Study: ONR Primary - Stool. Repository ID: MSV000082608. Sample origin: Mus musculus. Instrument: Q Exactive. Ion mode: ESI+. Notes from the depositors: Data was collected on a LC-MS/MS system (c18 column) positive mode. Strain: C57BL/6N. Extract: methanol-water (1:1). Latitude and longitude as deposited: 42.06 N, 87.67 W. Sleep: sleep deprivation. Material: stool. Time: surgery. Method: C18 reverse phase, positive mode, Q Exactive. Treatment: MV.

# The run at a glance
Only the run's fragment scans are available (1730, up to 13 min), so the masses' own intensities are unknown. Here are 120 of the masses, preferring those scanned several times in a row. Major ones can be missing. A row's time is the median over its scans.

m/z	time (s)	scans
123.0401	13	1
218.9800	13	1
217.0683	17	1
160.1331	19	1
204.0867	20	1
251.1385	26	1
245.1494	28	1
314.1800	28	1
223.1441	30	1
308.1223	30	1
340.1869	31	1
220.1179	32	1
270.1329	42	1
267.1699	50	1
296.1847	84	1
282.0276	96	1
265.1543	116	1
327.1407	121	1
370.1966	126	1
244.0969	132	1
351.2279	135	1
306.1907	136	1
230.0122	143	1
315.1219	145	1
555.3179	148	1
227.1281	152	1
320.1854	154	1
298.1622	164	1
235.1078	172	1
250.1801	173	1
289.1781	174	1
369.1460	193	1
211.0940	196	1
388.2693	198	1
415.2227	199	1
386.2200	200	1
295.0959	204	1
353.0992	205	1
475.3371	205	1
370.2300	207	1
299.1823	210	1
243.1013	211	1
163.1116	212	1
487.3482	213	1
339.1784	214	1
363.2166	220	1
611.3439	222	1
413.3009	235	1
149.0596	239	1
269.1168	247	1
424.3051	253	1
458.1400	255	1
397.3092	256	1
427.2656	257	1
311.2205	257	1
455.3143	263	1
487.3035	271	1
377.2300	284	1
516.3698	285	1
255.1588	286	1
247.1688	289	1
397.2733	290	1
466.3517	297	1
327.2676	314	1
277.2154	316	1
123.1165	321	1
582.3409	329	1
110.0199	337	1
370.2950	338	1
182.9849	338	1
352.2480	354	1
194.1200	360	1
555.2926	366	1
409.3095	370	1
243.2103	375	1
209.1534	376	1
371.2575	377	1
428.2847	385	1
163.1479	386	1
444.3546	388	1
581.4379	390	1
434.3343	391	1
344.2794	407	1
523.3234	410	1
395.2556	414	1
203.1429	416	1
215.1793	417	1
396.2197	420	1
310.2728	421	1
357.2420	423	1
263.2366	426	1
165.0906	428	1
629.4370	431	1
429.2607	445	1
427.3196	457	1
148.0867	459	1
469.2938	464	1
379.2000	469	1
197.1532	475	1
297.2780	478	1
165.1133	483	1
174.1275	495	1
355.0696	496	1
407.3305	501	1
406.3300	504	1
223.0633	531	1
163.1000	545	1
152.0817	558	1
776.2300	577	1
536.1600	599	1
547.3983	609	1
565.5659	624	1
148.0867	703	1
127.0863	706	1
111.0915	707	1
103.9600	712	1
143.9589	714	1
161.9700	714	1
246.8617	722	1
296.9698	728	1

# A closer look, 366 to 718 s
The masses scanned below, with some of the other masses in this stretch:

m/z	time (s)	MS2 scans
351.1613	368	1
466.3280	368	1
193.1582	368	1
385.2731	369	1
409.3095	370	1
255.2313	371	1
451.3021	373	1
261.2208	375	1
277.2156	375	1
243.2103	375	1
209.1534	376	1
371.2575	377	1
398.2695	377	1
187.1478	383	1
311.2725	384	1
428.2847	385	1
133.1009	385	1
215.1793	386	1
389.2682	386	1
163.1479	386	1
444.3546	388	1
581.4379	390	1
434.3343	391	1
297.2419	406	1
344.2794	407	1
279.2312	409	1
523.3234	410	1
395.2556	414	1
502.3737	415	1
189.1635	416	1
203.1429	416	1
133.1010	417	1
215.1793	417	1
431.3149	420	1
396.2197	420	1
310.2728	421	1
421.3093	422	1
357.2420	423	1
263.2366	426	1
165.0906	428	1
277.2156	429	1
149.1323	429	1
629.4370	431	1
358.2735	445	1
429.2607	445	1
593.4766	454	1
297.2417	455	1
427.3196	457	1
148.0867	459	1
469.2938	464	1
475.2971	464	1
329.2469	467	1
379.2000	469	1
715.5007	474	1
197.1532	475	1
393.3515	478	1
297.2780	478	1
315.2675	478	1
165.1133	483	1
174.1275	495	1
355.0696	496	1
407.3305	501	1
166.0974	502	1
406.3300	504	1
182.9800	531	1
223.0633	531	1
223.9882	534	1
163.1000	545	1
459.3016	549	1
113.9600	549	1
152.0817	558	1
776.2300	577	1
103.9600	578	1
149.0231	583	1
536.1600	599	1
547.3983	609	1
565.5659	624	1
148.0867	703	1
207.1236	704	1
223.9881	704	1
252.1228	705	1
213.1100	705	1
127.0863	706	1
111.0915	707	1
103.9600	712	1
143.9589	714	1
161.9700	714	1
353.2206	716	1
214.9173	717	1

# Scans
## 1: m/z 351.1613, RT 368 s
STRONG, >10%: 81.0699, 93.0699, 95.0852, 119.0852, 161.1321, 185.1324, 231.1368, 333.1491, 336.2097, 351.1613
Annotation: Best ion formula, uncertain: C19H27O4S+.
Peak assignments:
  351.1613: C19H27O4S+ precursor
  231.1368: C15H19O2+
  185.1324: C14H17+
  161.1321: C12H17+
  119.0852: C9H11+
  95.0852: C7H11+
  93.0699: C7H9+
  81.0699: C6H9+

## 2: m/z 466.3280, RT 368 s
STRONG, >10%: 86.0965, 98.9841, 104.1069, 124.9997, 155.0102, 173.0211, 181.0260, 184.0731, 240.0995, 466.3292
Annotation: Tentatively the lipid LPC O-15:1 (C23H48NO6P, [M+H]+).
Peak assignments:
  466.3292: C23H49NO6P+ precursor
  240.0995: C8H19NO5P+
  184.0731: C5H15NO4P+
  181.0260: C5H10O5P+
  173.0211: C3H10O6P+
  155.0102: C3H8O5P+
  124.9997: C2H6O4P+
  104.1069: C5H14NO+
  98.9841: H4O4P+
  86.0965: C5H12N+

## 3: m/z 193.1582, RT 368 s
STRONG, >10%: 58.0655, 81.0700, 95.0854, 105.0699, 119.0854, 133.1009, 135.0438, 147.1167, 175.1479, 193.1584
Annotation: Likely formula C13H20O ([M+H]+, ion C13H21O+).
Peak assignments:
  193.1584: C13H21O+ precursor
  175.1479: C13H19+
  147.1167: C11H15+
  133.1009: C10H13+
  119.0854: C9H11+
  105.0699: C8H9+
  95.0854: C7H11+
  81.0700: C6H9+

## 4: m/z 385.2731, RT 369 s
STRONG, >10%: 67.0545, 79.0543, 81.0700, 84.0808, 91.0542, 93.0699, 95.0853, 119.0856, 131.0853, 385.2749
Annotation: Small ions: 131.0853 C10H11+, 119.0856 C9H11+, 95.0853 C7H11+, 93.0699 C7H9+, 91.0542 C7H7+, 84.0808 C5H10N+, 81.0700 C6H9+, 79.0543 C6H7+, 67.0545 C5H7+. Commonly read as 91.0542 (benzyl or tropylium), 84.0808 (lysine or pipecolate immonium), though other structures fit.

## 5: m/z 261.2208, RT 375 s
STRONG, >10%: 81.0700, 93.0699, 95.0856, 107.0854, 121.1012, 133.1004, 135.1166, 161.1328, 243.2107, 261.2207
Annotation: Ion formula C18H29O+; adduct and structure open.
Peak assignments:
  261.2207: C18H29O+ precursor
  243.2107: C18H27+
  161.1328: C12H17+
  135.1166: C10H15+
  133.1004: C10H13+
  121.1012: C9H13+
  107.0854: C8H11+
  95.0856: C7H11+
  93.0699: C7H9+
  81.0700: C6H9+

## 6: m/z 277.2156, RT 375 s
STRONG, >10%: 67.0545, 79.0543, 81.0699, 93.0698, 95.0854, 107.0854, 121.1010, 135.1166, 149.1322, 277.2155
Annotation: Ion formula C18H29O2+; adduct and structure open.
Peak assignments:
  277.2155: C18H29O2+ precursor
  149.1322: C11H17+
  135.1166: C10H15+
  121.1010: C9H13+
  107.0854: C8H11+
  95.0854: C7H11+
  93.0698: C7H9+
  81.0699: C6H9+
  79.0543: C6H7+
  67.0545: C5H7+

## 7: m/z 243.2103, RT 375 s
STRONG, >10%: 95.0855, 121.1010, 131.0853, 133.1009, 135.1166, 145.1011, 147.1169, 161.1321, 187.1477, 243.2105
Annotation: Ion formula C18H27+; adduct and structure open.
Peak assignments:
  243.2105: C18H27+ precursor
  187.1477: C14H19+
  161.1321: C12H17+
  147.1169: C11H15+
  145.1011: C11H13+
  135.1166: C10H15+
  133.1009: C10H13+
  131.0853: C10H11+
  121.1010: C9H13+
  95.0855: C7H11+

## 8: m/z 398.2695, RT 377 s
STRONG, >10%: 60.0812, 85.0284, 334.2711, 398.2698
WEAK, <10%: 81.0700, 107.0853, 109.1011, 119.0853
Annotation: Small ions: 85.0284 C4H5O2+, 81.0700 C6H9+, 60.0812 C3H10N+. Commonly read as 85.0284 (the acylcarnitine marker), though other structures fit.

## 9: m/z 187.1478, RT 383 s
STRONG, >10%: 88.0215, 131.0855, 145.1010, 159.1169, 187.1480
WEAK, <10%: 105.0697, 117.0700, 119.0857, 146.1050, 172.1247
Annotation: Ion formula C14H19+; adduct and structure open.
Peak assignments:
  187.1480: C14H19+ precursor
  159.1169: C12H15+
  145.1010: C11H13+
  131.0855: C10H11+
  119.0857: C9H11+

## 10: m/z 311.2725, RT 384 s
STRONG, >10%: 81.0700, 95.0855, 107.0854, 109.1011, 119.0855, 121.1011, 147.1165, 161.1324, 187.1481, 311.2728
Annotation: Ranked ion formulas (unconfirmed): C23H35+ 0.87. Under C23H35+: assigned product ions: 187.1481 C14H19+, 161.1324 C12H17+, 147.1165 C11H15+, 121.1011 C9H13+, 119.0855 C9H11+, 109.1011 C8H13+, 107.0854 C8H11+, 95.0855 C7H11+, 81.0700 C6H9+.

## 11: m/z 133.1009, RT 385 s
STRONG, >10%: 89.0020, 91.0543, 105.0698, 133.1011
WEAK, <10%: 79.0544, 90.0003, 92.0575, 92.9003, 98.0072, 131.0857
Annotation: Ion formula C10H13+; adduct and structure open.
Peak assignments:
  133.1011: C10H13+ precursor
  105.0698: C8H9+
  91.0543: C7H7+

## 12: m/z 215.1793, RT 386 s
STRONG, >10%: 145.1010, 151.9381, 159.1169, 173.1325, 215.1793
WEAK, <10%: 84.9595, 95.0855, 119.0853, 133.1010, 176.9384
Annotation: Ion formula C16H23+; adduct and structure open.
Peak assignments:
  215.1793: C16H23+ precursor
  173.1325: C13H17+
  159.1169: C12H15+
  145.1010: C11H13+
  133.1010: C10H13+
  119.0853: C9H11+
  95.0855: C7H11+

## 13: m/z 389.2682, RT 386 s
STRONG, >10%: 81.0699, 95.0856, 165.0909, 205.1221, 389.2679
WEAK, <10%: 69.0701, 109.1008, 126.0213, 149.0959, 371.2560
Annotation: Ion formula C24H37O4+; adduct and structure open.
Peak assignments:
  389.2679: C24H37O4+ precursor
  205.1221: C13H17O2+
  165.0909: C10H13O2+
  149.0959: C10H13O+
  109.1008: C8H13+
  95.0856: C7H11+
  81.0699: C6H9+
  69.0701: C5H9+

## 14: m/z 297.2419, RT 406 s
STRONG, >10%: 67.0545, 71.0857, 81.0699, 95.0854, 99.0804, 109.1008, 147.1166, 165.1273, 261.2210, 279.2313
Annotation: Ion formula C18H33O3+; adduct and structure open.
Peak assignments:
  279.2313: C18H31O2+
  261.2210: C18H29O+
  165.1273: C11H17O+
  147.1166: C11H15+
  109.1008: C8H13+
  99.0804: C6H11O+
  95.0854: C7H11+
  81.0699: C6H9+
  71.0857: C5H11+
  67.0545: C5H7+

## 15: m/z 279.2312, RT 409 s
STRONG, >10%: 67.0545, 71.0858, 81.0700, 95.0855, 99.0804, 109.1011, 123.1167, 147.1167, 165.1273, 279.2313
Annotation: Ion formula C18H31O2+; adduct and structure open.
Peak assignments:
  279.2313: C18H31O2+ precursor
  165.1273: C11H17O+
  147.1167: C11H15+
  123.1167: C9H15+
  109.1011: C8H13+
  99.0804: C6H11O+
  95.0855: C7H11+
  81.0700: C6H9+
  71.0858: C5H11+
  67.0545: C5H7+

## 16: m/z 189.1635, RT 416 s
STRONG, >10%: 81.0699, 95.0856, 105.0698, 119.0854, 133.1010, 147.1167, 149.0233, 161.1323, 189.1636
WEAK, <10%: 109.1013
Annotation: Ion formula C14H21+; adduct and structure open.
Structure candidates for C14H22O [M+H-H2O]+, most likely first:
  C=C(C)C1CCC2(C)CCC(O)C=C2C1 9%
  CC1(O)CCC2C=CCC3C(C21)C3(C)C (in silico) 3%
  CC1=CC2(C=CC(C)O2)C(C(C)C)CC1 3%
  something else 85%
Peak assignments:
  189.1636: C14H21+ precursor
  161.1323: C12H17+
  147.1167: C11H15+
  133.1010: C10H13+
  119.0854: C9H11+
  109.1013: C8H13+
  105.0698: C8H9+
  95.0856: C7H11+
  81.0699: C6H9+

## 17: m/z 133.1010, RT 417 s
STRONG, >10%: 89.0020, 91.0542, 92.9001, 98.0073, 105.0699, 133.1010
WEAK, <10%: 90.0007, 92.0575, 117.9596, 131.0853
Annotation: Ion formula C10H13+; adduct and structure open.
Peak assignments:
  133.1010: C10H13+ precursor
  105.0699: C8H9+
  91.0542: C7H7+

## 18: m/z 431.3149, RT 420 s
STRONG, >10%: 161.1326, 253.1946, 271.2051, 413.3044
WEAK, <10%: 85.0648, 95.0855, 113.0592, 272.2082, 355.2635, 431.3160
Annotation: Ion formula C27H43O4+; adduct and structure open.
Peak assignments:
  431.3160: C27H43O4+ precursor
  413.3044: C27H41O3+
  355.2635: C24H35O2+
  271.2051: C19H27O+
  253.1946: C19H25+
  161.1326: C12H17+
  113.0592: C6H9O2+
  95.0855: C7H11+
  85.0648: C5H9O+

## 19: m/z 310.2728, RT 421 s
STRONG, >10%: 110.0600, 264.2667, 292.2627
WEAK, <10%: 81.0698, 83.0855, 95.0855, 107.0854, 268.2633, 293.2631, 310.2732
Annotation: Ion formula C19H36NO2+; adduct and structure open.
Peak assignments:
  310.2732: C19H36NO2+ precursor
  292.2627: C19H34NO+
  268.2633: C17H34NO+
  110.0600: C6H8NO+
  107.0854: C8H11+
  95.0855: C7H11+
  83.0855: C6H11+
  81.0698: C6H9+

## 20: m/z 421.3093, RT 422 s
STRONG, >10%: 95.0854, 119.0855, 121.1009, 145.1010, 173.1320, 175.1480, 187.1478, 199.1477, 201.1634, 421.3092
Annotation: Ion formula C29H41O2+; adduct and structure open.
Peak assignments:
  421.3092: C29H41O2+ precursor
  201.1634: C15H21+
  199.1477: C15H19+
  187.1478: C14H19+
  175.1480: C13H19+
  173.1320: C13H17+
  145.1010: C11H13+
  121.1009: C9H13+
  119.0855: C9H11+
  95.0854: C7H11+

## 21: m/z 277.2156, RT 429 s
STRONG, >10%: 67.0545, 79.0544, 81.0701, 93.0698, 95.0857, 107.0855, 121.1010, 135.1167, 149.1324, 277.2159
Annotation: Ion formula C18H29O2+; adduct and structure open. Class: Fatty Acyls. Possibly formed in the source.
Peak assignments:
  277.2159: C18H29O2+ precursor
  149.1324: C11H17+
  135.1167: C10H15+
  121.1010: C9H13+
  107.0855: C8H11+
  95.0857: C7H11+
  93.0698: C7H9+
  81.0701: C6H9+
  79.0544: C6H7+
  67.0545: C5H7+

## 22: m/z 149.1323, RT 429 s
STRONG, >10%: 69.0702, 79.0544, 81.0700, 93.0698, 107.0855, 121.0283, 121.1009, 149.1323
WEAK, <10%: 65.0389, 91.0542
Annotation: Ion formula C11H17+; adduct and structure open.
Peak assignments:
  149.1323: C11H17+ precursor
  121.1009: C9H13+
  107.0855: C8H11+
  93.0698: C7H9+
  91.0542: C7H7+
  81.0700: C6H9+
  79.0544: C6H7+
  69.0702: C5H9+
  65.0389: C5H5+

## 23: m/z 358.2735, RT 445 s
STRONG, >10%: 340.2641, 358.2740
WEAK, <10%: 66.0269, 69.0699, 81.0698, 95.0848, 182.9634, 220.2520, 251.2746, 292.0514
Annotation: Ion formula C23H36NO2+; adduct and structure open.
Structure candidates for C23H35NO2 [M+H]+, most likely first:
  CNC1=C2C=CC3C(CCC4(C)C(C(C)CO)CCC34)C2(C)CCC1=O 11%
  CCC1CCC2C3CCC4CC(O)(CC#N)C(=O)CC4(C)C3CCC12C 4%
  CC(=O)C1CCC2C3CCC4CC(O)(CC#N)CCC4(C)C3CCC12C 3%
  something else 82%
Peak assignments:
  358.2740: C23H36NO2+ precursor
  340.2641: C23H34NO+
  95.0848: C7H11+
  81.0698: C6H9+
  69.0699: C5H9+

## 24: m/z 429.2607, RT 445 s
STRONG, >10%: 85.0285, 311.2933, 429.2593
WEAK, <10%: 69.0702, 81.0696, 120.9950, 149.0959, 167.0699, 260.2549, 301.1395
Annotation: Small ions: 149.0959 C10H13O+, 85.0285 C4H5O2+, 81.0696 C6H9+, 69.0702 C5H9+.

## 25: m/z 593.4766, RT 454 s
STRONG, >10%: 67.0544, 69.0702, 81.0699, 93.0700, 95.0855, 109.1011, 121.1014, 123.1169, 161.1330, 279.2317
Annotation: Ion formula C36H65O6+; adduct and structure open. Class: Fatty Acyls.
Peak assignments:
  279.2317: C18H31O2+
  161.1330: C12H17+
  123.1169: C9H15+
  121.1014: C9H13+
  109.1011: C8H13+
  95.0855: C7H11+
  93.0700: C7H9+
  81.0699: C6H9+
  69.0702: C5H9+
  67.0544: C5H7+

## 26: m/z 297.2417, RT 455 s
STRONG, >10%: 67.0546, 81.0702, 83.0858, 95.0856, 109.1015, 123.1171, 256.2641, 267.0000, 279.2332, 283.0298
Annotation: Ion formula C18H33O3+; adduct and structure open.

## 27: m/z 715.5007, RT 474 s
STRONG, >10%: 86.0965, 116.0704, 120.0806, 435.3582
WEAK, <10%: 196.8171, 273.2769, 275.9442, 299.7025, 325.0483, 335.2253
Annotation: Likely formula C40H66N4O7 ([M+H]+, ion C40H67N4O7+).
Peak assignments:
  435.3582: C26H47N2O3+
  120.0806: C8H10N+
  116.0704: C5H10NO2+
  86.0965: C5H12N+

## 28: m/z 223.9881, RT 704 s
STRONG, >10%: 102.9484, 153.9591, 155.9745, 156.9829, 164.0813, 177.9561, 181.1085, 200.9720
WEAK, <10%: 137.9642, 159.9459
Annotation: Likely inorganic or metal-containing ion.

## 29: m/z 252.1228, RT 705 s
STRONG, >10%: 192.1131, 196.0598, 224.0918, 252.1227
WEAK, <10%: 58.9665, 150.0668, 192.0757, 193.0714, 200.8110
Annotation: Tentatively CCOC(=O)c1cc(C(=O)OCC)c(C)nc1C (C13H17NO4, [M+H]+). Class: Pyridines and derivatives.
Structure candidates for C13H17NO4 [M+H]+, most likely first:
  CCOC(=O)c1cc(C(=O)OCC)c(C)nc1C 55%
  something else 45%
Peak assignments:
  252.1227: C13H18NO4+ precursor
  224.0918: C11H14NO4+
  196.0598: C9H10NO4+
  150.0668: C9H10O2+•

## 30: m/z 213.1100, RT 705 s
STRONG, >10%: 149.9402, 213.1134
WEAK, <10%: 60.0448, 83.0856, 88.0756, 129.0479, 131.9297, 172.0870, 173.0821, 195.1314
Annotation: Small ions: 88.0756 C4H10NO+, 83.0856 C6H11+, 60.0448 C2H6NO+.

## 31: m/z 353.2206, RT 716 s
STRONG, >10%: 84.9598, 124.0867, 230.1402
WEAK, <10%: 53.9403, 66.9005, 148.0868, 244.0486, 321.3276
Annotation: Small ions: 148.0868 C8H10N3+, 124.0867 C6H10N3+.

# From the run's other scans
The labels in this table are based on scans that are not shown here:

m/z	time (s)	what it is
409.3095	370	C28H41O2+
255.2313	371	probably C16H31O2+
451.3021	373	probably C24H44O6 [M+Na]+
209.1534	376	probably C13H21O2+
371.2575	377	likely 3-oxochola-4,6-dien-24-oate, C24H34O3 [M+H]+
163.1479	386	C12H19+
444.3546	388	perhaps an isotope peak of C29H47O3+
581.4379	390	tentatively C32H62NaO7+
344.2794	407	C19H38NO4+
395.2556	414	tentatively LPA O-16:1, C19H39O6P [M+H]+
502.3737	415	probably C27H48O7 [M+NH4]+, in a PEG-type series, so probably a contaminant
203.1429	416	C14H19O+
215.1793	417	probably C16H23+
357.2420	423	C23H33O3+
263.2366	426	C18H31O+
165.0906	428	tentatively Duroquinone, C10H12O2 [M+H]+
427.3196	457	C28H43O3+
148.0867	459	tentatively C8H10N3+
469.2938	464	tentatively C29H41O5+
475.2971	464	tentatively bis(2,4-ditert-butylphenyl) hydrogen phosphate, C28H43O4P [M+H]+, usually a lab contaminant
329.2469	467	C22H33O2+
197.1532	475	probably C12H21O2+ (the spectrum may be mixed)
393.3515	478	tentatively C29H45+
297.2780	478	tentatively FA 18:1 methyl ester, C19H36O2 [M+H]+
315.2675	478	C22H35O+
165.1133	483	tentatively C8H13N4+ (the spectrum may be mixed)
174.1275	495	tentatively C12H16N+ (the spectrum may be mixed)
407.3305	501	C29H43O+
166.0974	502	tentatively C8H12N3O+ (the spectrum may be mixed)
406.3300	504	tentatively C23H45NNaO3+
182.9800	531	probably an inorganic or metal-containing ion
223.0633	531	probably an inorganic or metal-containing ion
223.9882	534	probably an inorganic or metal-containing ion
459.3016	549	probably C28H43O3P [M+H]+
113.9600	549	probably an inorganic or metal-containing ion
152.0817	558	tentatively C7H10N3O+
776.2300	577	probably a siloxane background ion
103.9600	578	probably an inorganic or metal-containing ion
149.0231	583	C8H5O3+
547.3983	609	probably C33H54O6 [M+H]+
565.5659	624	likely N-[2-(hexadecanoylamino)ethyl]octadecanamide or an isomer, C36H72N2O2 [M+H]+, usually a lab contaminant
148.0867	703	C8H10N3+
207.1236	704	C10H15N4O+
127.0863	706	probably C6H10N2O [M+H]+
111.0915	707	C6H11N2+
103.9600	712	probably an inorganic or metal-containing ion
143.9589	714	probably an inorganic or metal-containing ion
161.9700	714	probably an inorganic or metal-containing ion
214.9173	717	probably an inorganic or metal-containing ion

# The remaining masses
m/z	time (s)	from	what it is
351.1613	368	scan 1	tentatively C19H27O4S+
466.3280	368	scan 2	tentatively LPC O-15:1, C23H48NO6P [M+H]+
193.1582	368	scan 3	probably C13H20O [M+H]+
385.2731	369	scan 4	not assigned
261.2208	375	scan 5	C18H29O+
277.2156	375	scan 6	C18H29O2+
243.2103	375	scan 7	C18H27+
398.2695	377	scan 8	not assigned
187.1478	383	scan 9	C14H19+
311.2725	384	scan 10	not assigned
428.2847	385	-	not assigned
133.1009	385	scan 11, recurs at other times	C10H13+ (perhaps background, or a peak's tail)
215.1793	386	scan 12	C16H23+
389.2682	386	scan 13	C24H37O4+
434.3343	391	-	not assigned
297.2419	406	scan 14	C18H33O3+
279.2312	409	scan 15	C18H31O2+
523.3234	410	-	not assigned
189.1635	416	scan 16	C14H21+
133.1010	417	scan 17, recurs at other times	C10H13+ (perhaps background, or a peak's tail)
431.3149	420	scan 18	C27H43O4+
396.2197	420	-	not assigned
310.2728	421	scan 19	C19H36NO2+
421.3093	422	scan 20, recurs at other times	C29H41O2+ (perhaps background, or a peak's tail)
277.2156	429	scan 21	C18H29O2+
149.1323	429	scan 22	C11H17+
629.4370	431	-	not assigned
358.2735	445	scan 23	C23H36NO2+
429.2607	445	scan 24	not assigned
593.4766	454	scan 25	C36H65O6+
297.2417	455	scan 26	probably C18H33O3+
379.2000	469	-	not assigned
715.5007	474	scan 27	probably C40H66N4O7 [M+H]+
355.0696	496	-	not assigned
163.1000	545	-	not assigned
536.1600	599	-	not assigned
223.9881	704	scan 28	probably an inorganic or metal-containing ion
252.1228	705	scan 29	tentatively CCOC(=O)c1cc(C(=O)OCC)c(C)nc1C, C13H17NO4 [M+H]+
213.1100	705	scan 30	not assigned
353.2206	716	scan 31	not assigned